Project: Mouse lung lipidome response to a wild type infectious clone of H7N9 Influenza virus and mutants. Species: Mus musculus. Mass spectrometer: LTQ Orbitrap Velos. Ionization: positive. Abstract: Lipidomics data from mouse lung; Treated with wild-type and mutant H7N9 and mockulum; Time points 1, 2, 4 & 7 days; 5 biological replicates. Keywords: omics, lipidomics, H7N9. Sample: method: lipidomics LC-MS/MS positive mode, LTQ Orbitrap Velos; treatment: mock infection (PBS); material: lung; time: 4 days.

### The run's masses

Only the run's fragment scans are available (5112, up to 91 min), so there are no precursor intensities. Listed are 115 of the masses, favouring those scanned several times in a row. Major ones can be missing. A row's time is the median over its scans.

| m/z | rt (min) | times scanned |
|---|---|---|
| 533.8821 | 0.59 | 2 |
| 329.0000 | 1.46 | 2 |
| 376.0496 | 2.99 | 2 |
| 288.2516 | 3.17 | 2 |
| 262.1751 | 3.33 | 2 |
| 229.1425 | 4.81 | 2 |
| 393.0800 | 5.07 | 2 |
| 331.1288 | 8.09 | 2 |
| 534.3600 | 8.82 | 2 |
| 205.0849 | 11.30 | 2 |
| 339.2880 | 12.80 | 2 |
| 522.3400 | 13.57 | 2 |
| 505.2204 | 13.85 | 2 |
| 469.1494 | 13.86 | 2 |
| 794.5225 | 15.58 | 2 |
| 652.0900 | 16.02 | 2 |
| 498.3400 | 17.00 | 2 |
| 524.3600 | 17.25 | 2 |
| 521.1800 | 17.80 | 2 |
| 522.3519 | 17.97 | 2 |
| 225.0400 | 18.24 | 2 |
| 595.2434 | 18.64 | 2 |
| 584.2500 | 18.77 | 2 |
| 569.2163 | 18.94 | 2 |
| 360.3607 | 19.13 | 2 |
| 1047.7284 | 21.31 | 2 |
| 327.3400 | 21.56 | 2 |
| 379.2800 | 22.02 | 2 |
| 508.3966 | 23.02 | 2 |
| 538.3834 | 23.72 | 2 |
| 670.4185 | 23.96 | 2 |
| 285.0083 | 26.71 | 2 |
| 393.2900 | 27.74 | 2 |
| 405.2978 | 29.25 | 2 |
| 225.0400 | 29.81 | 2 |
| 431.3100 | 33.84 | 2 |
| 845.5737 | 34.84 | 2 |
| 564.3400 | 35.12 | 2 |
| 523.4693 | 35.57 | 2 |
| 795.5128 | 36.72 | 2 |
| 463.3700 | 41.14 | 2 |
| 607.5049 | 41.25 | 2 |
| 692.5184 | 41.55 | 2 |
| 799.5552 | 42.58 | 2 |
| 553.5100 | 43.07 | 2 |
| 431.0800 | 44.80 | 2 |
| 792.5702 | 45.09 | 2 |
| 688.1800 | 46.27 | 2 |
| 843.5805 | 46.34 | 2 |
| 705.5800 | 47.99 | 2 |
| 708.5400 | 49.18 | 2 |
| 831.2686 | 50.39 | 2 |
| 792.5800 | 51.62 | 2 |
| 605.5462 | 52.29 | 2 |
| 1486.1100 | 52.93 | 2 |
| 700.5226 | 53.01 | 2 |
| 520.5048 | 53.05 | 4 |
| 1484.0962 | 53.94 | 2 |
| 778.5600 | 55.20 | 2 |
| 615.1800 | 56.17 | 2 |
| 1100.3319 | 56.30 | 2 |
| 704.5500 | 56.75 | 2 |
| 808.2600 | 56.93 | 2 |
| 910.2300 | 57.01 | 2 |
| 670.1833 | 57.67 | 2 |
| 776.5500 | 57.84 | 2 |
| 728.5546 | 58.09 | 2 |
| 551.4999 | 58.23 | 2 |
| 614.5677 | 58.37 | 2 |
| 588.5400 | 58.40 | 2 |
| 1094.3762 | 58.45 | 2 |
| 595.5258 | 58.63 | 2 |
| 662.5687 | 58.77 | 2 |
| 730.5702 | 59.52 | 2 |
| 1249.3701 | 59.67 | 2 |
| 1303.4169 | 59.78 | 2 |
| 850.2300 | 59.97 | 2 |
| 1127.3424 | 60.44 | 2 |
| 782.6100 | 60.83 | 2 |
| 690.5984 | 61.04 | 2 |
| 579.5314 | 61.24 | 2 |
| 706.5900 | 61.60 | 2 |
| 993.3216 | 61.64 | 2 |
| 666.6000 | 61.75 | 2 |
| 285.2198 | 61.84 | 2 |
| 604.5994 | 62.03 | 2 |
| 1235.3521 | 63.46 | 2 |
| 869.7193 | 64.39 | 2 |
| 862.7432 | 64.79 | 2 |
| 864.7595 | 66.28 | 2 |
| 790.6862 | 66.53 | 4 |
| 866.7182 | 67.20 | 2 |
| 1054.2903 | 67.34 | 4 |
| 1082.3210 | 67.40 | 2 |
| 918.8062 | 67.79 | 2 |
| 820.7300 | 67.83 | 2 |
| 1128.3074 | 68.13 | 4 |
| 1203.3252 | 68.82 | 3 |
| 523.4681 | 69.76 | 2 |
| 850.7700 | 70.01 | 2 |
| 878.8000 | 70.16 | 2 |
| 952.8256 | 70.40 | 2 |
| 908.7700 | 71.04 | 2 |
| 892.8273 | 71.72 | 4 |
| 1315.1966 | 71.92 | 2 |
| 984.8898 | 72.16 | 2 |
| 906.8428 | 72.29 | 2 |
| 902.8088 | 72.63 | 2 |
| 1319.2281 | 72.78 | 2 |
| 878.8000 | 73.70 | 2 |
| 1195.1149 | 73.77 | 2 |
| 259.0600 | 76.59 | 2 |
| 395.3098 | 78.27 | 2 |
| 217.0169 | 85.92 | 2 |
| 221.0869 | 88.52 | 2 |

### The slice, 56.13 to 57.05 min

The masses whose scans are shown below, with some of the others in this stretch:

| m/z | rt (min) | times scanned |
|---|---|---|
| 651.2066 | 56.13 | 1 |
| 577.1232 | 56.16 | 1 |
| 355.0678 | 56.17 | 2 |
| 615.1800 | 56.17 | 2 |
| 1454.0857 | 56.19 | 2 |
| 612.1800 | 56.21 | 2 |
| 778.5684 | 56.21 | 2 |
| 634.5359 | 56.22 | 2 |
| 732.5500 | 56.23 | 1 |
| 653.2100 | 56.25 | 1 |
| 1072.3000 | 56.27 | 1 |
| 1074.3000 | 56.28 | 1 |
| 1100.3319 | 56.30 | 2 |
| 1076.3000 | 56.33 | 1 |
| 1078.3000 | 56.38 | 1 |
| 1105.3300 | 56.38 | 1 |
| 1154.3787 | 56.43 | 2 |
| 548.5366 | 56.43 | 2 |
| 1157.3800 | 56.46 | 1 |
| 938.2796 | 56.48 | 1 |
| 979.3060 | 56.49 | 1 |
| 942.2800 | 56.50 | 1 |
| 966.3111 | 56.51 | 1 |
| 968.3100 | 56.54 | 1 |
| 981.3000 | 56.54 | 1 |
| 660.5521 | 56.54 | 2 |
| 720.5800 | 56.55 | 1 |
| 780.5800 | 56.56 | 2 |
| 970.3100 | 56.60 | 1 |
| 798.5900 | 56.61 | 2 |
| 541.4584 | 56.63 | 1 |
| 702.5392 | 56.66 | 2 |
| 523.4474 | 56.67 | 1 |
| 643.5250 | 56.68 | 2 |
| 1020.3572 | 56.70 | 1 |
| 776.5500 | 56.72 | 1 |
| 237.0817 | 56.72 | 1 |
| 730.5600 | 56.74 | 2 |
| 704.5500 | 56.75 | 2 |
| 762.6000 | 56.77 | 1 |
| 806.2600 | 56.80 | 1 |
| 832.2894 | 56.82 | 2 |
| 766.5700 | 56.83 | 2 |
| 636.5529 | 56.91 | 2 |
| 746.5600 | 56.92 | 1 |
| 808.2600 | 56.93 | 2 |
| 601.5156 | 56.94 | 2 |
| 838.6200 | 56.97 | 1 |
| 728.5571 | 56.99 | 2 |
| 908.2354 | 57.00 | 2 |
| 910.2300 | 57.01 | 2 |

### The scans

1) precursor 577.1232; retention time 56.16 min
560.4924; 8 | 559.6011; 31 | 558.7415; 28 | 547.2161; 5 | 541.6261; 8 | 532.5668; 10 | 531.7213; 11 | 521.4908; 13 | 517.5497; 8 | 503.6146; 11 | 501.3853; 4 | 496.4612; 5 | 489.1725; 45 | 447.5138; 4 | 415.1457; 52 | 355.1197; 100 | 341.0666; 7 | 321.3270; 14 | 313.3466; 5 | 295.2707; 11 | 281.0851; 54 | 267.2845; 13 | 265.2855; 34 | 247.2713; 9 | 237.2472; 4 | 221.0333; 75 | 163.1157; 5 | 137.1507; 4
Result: Likely siloxane background ion. A better scan would help confirm this. Estimated probability 0.93.

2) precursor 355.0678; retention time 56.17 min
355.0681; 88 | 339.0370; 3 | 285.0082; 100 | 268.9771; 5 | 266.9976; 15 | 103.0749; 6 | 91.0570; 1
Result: Likely siloxane background ion. Estimated probability 0.95.

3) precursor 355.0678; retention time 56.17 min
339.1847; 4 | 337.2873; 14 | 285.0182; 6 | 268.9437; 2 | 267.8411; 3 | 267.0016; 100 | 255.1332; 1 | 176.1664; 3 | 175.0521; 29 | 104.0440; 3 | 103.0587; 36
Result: Likely siloxane background ion. A better scan would help confirm this. Estimated probability 0.93.

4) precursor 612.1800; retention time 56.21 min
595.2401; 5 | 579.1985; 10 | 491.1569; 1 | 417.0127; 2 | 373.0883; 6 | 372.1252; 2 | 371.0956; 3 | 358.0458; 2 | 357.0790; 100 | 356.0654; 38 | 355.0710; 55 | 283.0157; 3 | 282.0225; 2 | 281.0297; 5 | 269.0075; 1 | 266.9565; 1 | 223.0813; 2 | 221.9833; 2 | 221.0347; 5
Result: Likely siloxane background ion. A better scan would help confirm this. Estimated probability 0.91.

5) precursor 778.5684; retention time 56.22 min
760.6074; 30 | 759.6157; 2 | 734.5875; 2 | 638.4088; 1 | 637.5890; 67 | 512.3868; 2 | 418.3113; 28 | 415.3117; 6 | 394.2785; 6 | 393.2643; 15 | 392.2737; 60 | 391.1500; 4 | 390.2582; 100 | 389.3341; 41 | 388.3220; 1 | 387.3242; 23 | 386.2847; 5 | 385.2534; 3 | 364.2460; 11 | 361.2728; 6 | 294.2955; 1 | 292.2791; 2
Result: Best ion formula, uncertain: C45H81NO7P+. A better scan would help confirm this.

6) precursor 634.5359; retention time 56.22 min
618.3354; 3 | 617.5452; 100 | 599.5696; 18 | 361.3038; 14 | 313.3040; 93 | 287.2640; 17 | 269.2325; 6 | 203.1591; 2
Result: Best ion formula, uncertain: C39H72NO5+. Some main peaks are unassigned, so the spectrum may be mixed.

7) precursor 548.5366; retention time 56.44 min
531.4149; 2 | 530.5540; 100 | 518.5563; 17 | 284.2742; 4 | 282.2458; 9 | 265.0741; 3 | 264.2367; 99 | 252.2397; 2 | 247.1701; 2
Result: The ion is C36H70NO2+. A better scan would help confirm this. Some main peaks are unassigned, so the spectrum may be mixed.

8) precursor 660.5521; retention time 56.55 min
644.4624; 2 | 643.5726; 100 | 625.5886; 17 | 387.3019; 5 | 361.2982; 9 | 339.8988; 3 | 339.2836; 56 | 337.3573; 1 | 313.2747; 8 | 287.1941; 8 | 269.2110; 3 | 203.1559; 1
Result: Best ion formula, uncertain: C41H74NO5+. Some main peaks are unassigned, so the spectrum may be mixed.

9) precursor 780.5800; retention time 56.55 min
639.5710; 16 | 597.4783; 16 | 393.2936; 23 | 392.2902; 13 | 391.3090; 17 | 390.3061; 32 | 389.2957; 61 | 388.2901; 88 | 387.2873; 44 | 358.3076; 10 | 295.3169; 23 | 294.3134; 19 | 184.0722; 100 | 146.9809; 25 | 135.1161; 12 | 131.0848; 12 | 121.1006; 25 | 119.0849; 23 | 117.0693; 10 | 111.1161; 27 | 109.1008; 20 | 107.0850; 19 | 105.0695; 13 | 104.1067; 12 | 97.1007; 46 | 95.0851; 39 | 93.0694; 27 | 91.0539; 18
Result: Small ions: 135.1161 C10H15+, 131.0848 C10H11+, 121.1006 C9H13+, 119.0849 C9H11+, 117.0693 C9H9+, 111.1161 C8H15+, 109.1008 C8H13+, 107.0850 C8H11+, 105.0695 C8H9+, 104.1067 C5H14NO+, 97.1007 C7H13+, 95.0851 C7H11+, 93.0694 C7H9+, 91.0539 C7H7+. Possible markers: 91.0539 (benzyl or tropylium). No confident formula. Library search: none.

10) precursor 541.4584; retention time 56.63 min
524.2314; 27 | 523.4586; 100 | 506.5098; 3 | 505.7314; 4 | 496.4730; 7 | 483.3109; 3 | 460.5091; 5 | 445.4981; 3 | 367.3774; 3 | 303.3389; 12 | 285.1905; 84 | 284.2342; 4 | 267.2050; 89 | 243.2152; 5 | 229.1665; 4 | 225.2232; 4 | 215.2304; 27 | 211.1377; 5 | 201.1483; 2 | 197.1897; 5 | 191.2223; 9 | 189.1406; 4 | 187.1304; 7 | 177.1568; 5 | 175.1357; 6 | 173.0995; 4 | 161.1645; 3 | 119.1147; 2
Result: The ion is C36H61O3+. A better scan would help confirm this. Some main peaks are unassigned, so the spectrum may be mixed.

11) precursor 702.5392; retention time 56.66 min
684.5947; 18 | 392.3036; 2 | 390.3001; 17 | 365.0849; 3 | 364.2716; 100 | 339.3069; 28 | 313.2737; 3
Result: Best ion formula, uncertain: C39H77NO7P+. A better scan would help confirm this. Estimated probability 0.72.

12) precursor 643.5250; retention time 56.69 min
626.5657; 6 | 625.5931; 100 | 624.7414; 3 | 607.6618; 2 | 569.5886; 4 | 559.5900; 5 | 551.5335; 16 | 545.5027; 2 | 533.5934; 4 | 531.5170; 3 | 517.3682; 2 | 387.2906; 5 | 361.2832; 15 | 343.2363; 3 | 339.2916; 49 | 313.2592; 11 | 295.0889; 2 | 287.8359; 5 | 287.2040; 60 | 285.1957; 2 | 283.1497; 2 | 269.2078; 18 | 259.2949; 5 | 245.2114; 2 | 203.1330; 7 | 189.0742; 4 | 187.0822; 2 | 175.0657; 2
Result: The ion is C41H71O5+. A better scan would help confirm this. Some main peaks are unassigned, so the spectrum may be mixed.

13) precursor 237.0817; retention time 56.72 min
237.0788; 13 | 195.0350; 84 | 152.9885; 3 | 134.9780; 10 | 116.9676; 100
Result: Likely inorganic or metal-containing ion. Estimated probability 0.93.

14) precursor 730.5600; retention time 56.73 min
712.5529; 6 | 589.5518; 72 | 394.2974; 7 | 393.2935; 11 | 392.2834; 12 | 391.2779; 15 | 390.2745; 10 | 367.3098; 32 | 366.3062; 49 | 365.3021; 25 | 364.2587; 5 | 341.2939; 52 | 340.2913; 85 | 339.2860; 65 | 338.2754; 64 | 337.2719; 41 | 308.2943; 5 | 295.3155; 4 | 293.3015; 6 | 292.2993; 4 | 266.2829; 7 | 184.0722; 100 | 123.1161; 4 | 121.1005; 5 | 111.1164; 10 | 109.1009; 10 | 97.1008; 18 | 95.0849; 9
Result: Small ions: 121.1005 C9H13+, 111.1164 C8H15+, 109.1009 C8H13+, 97.1008 C7H13+, 95.0849 C7H11+. No confident formula. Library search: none.

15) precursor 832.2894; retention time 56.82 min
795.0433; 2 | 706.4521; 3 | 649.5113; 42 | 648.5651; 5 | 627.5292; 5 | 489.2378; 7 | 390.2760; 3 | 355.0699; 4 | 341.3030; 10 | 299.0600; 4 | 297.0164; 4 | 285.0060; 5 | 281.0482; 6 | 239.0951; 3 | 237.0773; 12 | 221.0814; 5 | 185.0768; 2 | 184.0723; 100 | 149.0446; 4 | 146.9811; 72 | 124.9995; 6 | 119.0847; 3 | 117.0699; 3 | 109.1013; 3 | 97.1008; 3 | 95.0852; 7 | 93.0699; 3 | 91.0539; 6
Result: Small ions: 95.0852 C7H11+, 91.0539 C7H7+. No confident formula. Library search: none.

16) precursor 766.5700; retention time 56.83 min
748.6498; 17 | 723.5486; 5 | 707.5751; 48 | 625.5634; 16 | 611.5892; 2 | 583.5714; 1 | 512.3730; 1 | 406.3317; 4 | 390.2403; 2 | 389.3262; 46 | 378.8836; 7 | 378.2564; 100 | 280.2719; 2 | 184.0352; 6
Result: Best ion formula, uncertain: C44H81NO7P+.

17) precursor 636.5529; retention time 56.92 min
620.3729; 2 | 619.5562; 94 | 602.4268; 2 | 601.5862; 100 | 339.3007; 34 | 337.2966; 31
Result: Likely inorganic or metal-containing ion. Estimated probability 0.80.

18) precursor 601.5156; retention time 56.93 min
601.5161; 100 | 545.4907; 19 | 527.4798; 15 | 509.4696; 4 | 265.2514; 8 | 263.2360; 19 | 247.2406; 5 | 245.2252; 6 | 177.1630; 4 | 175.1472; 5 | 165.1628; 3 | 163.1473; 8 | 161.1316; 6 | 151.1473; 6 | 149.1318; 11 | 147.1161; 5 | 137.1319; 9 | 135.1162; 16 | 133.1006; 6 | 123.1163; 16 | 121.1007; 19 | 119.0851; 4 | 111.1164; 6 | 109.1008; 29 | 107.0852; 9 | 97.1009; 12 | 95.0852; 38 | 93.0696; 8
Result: Best ion formula, uncertain: C39H69O4+. Estimated probability 0.85.
Fragment ions:
- 93.0696: C7H9+
- 95.0852: C7H11+
- 97.1009: C7H13+
- 107.0852: C8H11+
- 109.1008: C8H13+
- 111.1164: C8H15+
- 119.0851: C9H11+
- 121.1007: C9H13+
- 123.1163: C9H15+
- 133.1006: C10H13+
- 135.1162: C10H15+
- 137.1319: C10H17+
- 147.1161: C11H15+
- 149.1318: C11H17+
- 151.1473: C11H19+
- 161.1316: C12H17+
- 163.1473: C12H19+
- 165.1628: C12H21+
- 175.1472: C13H19+
- 177.1630: C13H21+
- 245.2252: C18H29+
- 247.2406: C18H31+
- 263.2360: C18H31O+
- 265.2514: C18H33O+
- 509.4696: C36H61O+
- 527.4798: C36H63O2+
- 545.4907: C36H65O3+
- 601.5161: precursor

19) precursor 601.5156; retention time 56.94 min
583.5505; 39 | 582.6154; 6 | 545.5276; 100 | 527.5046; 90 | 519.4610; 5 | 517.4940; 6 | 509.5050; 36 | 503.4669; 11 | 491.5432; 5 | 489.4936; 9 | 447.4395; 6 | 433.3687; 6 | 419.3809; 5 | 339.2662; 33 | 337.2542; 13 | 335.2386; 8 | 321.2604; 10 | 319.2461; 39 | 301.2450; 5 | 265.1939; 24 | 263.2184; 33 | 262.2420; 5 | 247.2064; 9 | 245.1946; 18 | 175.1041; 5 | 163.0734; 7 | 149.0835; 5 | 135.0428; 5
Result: Best ion formula, uncertain: C39H69O4+. A better scan would help confirm this.

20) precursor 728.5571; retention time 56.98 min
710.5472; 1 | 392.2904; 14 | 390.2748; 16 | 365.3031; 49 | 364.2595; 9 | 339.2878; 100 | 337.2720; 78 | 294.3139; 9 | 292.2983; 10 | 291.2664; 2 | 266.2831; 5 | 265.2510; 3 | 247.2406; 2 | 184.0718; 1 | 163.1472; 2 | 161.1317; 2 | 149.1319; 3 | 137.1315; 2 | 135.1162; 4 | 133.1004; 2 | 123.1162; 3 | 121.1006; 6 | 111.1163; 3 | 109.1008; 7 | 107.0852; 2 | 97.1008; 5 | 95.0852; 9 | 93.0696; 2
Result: Best ion formula, uncertain: C41H79NO7P+. A better scan would help confirm this. Estimated probability 0.72.
Fragment ions:
- 95.0852: C7H11+
- 97.1008: C7H13+
- 109.1008: C8H13+
- 121.1006: C9H13+
- 135.1162: C10H15+
- 266.2831: C18H36N+
- 292.2983: C20H38N+
- 294.3139: C20H40N+
- 337.2720: C21H37O3+
- 339.2878: C21H39O3+
- 364.2595: C18H39NO4P+
- 365.3031: C23H41O3+
- 390.2748: C20H41NO4P+
- 392.2904: C20H43NO4P+

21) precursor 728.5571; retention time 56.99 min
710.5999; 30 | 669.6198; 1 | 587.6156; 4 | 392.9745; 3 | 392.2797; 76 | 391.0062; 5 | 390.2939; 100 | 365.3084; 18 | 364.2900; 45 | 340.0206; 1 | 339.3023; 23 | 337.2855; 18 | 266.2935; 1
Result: Best ion formula, uncertain: C41H79NO7P+. A better scan would help confirm this.

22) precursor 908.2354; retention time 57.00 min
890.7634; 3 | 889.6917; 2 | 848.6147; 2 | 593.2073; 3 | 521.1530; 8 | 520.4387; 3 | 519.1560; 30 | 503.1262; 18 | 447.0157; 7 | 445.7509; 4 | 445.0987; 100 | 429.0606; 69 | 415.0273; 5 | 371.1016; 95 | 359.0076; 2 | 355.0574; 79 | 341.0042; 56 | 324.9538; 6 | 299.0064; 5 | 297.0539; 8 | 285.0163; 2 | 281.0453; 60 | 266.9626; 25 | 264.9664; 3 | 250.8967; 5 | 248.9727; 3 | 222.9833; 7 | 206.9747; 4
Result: Likely siloxane background ion. A better scan would help confirm this. Estimated probability 0.93.

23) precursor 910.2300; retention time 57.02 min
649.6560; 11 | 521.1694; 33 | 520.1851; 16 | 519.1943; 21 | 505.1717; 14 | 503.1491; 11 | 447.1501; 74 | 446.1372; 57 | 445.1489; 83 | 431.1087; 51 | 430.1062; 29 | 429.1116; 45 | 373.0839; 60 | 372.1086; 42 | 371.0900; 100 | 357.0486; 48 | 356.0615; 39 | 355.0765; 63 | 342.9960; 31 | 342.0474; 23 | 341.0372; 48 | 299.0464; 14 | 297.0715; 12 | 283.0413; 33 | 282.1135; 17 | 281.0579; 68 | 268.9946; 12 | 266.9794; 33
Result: Likely siloxane background ion. A better scan would help confirm this. Estimated probability 0.93.

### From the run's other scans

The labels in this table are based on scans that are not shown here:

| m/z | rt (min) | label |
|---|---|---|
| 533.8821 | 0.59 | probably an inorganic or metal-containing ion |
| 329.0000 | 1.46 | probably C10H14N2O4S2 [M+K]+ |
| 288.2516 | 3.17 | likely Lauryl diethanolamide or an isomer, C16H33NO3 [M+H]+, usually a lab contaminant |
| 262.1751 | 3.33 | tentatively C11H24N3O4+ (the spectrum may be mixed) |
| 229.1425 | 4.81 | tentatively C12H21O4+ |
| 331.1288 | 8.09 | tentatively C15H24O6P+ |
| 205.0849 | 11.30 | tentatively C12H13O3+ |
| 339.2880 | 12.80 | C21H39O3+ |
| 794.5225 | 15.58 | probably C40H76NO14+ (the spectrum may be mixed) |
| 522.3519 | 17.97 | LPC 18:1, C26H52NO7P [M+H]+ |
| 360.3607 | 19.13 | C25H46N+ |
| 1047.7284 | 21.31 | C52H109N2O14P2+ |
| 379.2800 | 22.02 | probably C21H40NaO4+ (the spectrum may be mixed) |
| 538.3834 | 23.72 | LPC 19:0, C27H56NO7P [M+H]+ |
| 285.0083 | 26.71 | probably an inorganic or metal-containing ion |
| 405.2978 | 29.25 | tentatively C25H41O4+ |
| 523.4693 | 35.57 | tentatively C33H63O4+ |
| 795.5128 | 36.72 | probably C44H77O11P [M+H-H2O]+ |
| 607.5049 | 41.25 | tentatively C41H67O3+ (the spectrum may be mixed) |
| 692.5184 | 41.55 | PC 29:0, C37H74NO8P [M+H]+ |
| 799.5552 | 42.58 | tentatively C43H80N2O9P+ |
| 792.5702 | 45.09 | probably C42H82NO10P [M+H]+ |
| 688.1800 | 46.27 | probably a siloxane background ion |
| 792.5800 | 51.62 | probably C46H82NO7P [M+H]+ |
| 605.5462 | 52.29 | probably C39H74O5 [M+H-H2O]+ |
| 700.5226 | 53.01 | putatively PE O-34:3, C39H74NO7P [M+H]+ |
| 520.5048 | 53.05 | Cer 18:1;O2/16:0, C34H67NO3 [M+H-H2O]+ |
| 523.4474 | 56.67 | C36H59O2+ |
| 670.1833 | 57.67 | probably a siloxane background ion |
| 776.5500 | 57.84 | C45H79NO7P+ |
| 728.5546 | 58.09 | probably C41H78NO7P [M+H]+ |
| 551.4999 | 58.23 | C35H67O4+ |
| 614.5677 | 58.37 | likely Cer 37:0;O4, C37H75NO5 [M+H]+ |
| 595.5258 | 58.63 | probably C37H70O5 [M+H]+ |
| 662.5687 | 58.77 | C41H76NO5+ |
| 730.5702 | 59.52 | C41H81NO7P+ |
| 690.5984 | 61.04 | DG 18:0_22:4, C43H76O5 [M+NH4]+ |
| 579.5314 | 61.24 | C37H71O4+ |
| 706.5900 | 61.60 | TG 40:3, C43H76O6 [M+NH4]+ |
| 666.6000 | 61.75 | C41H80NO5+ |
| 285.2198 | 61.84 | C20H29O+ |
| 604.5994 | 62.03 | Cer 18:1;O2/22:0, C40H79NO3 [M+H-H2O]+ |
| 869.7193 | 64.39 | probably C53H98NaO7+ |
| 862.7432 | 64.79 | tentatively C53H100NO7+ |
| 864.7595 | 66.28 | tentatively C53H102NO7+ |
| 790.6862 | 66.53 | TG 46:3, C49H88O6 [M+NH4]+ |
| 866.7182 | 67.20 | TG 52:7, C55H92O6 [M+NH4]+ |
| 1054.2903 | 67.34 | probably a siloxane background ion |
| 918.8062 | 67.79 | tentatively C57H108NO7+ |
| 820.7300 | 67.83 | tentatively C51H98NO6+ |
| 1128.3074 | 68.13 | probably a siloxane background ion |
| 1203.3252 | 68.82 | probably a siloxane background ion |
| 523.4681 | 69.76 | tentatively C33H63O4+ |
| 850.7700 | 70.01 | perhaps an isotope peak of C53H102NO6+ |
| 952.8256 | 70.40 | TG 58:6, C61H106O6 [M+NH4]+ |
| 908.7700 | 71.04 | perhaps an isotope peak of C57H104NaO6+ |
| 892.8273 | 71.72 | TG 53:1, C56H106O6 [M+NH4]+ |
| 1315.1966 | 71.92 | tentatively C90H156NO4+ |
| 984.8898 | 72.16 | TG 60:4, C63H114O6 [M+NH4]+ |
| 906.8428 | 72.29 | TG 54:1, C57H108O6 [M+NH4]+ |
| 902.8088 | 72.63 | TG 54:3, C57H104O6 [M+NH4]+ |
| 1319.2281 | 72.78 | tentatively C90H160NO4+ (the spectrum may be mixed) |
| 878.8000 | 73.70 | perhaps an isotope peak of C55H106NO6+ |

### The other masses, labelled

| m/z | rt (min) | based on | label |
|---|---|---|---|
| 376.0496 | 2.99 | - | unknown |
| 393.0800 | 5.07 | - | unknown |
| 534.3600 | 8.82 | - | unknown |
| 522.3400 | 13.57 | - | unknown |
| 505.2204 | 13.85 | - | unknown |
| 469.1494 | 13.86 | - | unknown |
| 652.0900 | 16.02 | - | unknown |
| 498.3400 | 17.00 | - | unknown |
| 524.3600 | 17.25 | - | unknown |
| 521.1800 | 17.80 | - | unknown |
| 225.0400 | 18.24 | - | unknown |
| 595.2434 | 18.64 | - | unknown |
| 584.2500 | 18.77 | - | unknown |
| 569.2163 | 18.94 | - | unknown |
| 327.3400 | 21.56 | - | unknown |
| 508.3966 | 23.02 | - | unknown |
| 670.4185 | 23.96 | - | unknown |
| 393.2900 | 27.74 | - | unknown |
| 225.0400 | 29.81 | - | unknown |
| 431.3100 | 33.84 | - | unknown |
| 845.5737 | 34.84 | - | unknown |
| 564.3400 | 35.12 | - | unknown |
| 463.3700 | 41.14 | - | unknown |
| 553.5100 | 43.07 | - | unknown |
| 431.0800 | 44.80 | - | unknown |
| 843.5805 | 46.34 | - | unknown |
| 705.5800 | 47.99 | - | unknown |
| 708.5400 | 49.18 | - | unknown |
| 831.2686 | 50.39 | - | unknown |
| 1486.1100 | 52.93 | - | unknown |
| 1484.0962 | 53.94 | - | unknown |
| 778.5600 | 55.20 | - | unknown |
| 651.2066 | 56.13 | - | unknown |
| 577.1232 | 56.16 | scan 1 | probably a siloxane background ion |
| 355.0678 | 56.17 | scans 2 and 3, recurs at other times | probably a siloxane background ion (perhaps background, or a peak's tail) |
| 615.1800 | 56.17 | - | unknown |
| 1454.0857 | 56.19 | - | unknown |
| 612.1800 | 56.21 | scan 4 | probably a siloxane background ion |
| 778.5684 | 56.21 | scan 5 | tentatively C45H81NO7P+ |
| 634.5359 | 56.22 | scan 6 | tentatively C39H72NO5+ (the spectrum may be mixed) |
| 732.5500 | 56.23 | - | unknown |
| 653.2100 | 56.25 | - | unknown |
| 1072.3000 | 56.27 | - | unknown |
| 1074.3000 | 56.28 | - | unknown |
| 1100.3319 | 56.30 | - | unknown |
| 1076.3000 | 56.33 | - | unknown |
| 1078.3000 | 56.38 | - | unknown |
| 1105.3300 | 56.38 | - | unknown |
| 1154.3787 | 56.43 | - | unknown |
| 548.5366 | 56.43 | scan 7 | probably C36H70NO2+ (the spectrum may be mixed) |
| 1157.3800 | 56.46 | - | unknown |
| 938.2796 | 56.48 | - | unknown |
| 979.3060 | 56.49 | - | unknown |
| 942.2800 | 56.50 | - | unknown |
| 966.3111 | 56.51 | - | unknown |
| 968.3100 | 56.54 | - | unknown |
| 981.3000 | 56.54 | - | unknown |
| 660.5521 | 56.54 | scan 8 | tentatively C41H74NO5+ (the spectrum may be mixed) |
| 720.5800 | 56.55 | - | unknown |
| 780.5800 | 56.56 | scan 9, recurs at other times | unknown (perhaps background, or a peak's tail) |
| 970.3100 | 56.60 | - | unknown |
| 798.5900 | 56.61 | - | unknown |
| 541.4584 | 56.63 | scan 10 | probably C36H61O3+ (the spectrum may be mixed) |
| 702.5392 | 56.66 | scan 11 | tentatively C39H77NO7P+ |
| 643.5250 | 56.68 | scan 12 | probably C41H71O5+ (the spectrum may be mixed) |
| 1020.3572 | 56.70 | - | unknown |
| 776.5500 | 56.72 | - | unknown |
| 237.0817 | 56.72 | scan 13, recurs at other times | probably an inorganic or metal-containing ion (perhaps background, or a peak's tail) |
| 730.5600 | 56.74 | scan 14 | unknown |
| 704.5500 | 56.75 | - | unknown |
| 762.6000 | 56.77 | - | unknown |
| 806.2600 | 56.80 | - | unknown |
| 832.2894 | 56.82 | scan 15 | unknown |
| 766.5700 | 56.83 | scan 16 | tentatively C44H81NO7P+ |
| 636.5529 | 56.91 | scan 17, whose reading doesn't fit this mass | unknown |
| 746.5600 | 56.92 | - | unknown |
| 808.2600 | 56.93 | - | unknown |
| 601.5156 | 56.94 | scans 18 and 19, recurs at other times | tentatively C39H69O4+ (perhaps background, or a peak's tail) |
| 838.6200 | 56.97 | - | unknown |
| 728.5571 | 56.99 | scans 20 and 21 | tentatively C41H79NO7P+ |
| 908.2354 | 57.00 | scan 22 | probably a siloxane background ion |
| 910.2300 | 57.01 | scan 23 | probably a siloxane background ion |
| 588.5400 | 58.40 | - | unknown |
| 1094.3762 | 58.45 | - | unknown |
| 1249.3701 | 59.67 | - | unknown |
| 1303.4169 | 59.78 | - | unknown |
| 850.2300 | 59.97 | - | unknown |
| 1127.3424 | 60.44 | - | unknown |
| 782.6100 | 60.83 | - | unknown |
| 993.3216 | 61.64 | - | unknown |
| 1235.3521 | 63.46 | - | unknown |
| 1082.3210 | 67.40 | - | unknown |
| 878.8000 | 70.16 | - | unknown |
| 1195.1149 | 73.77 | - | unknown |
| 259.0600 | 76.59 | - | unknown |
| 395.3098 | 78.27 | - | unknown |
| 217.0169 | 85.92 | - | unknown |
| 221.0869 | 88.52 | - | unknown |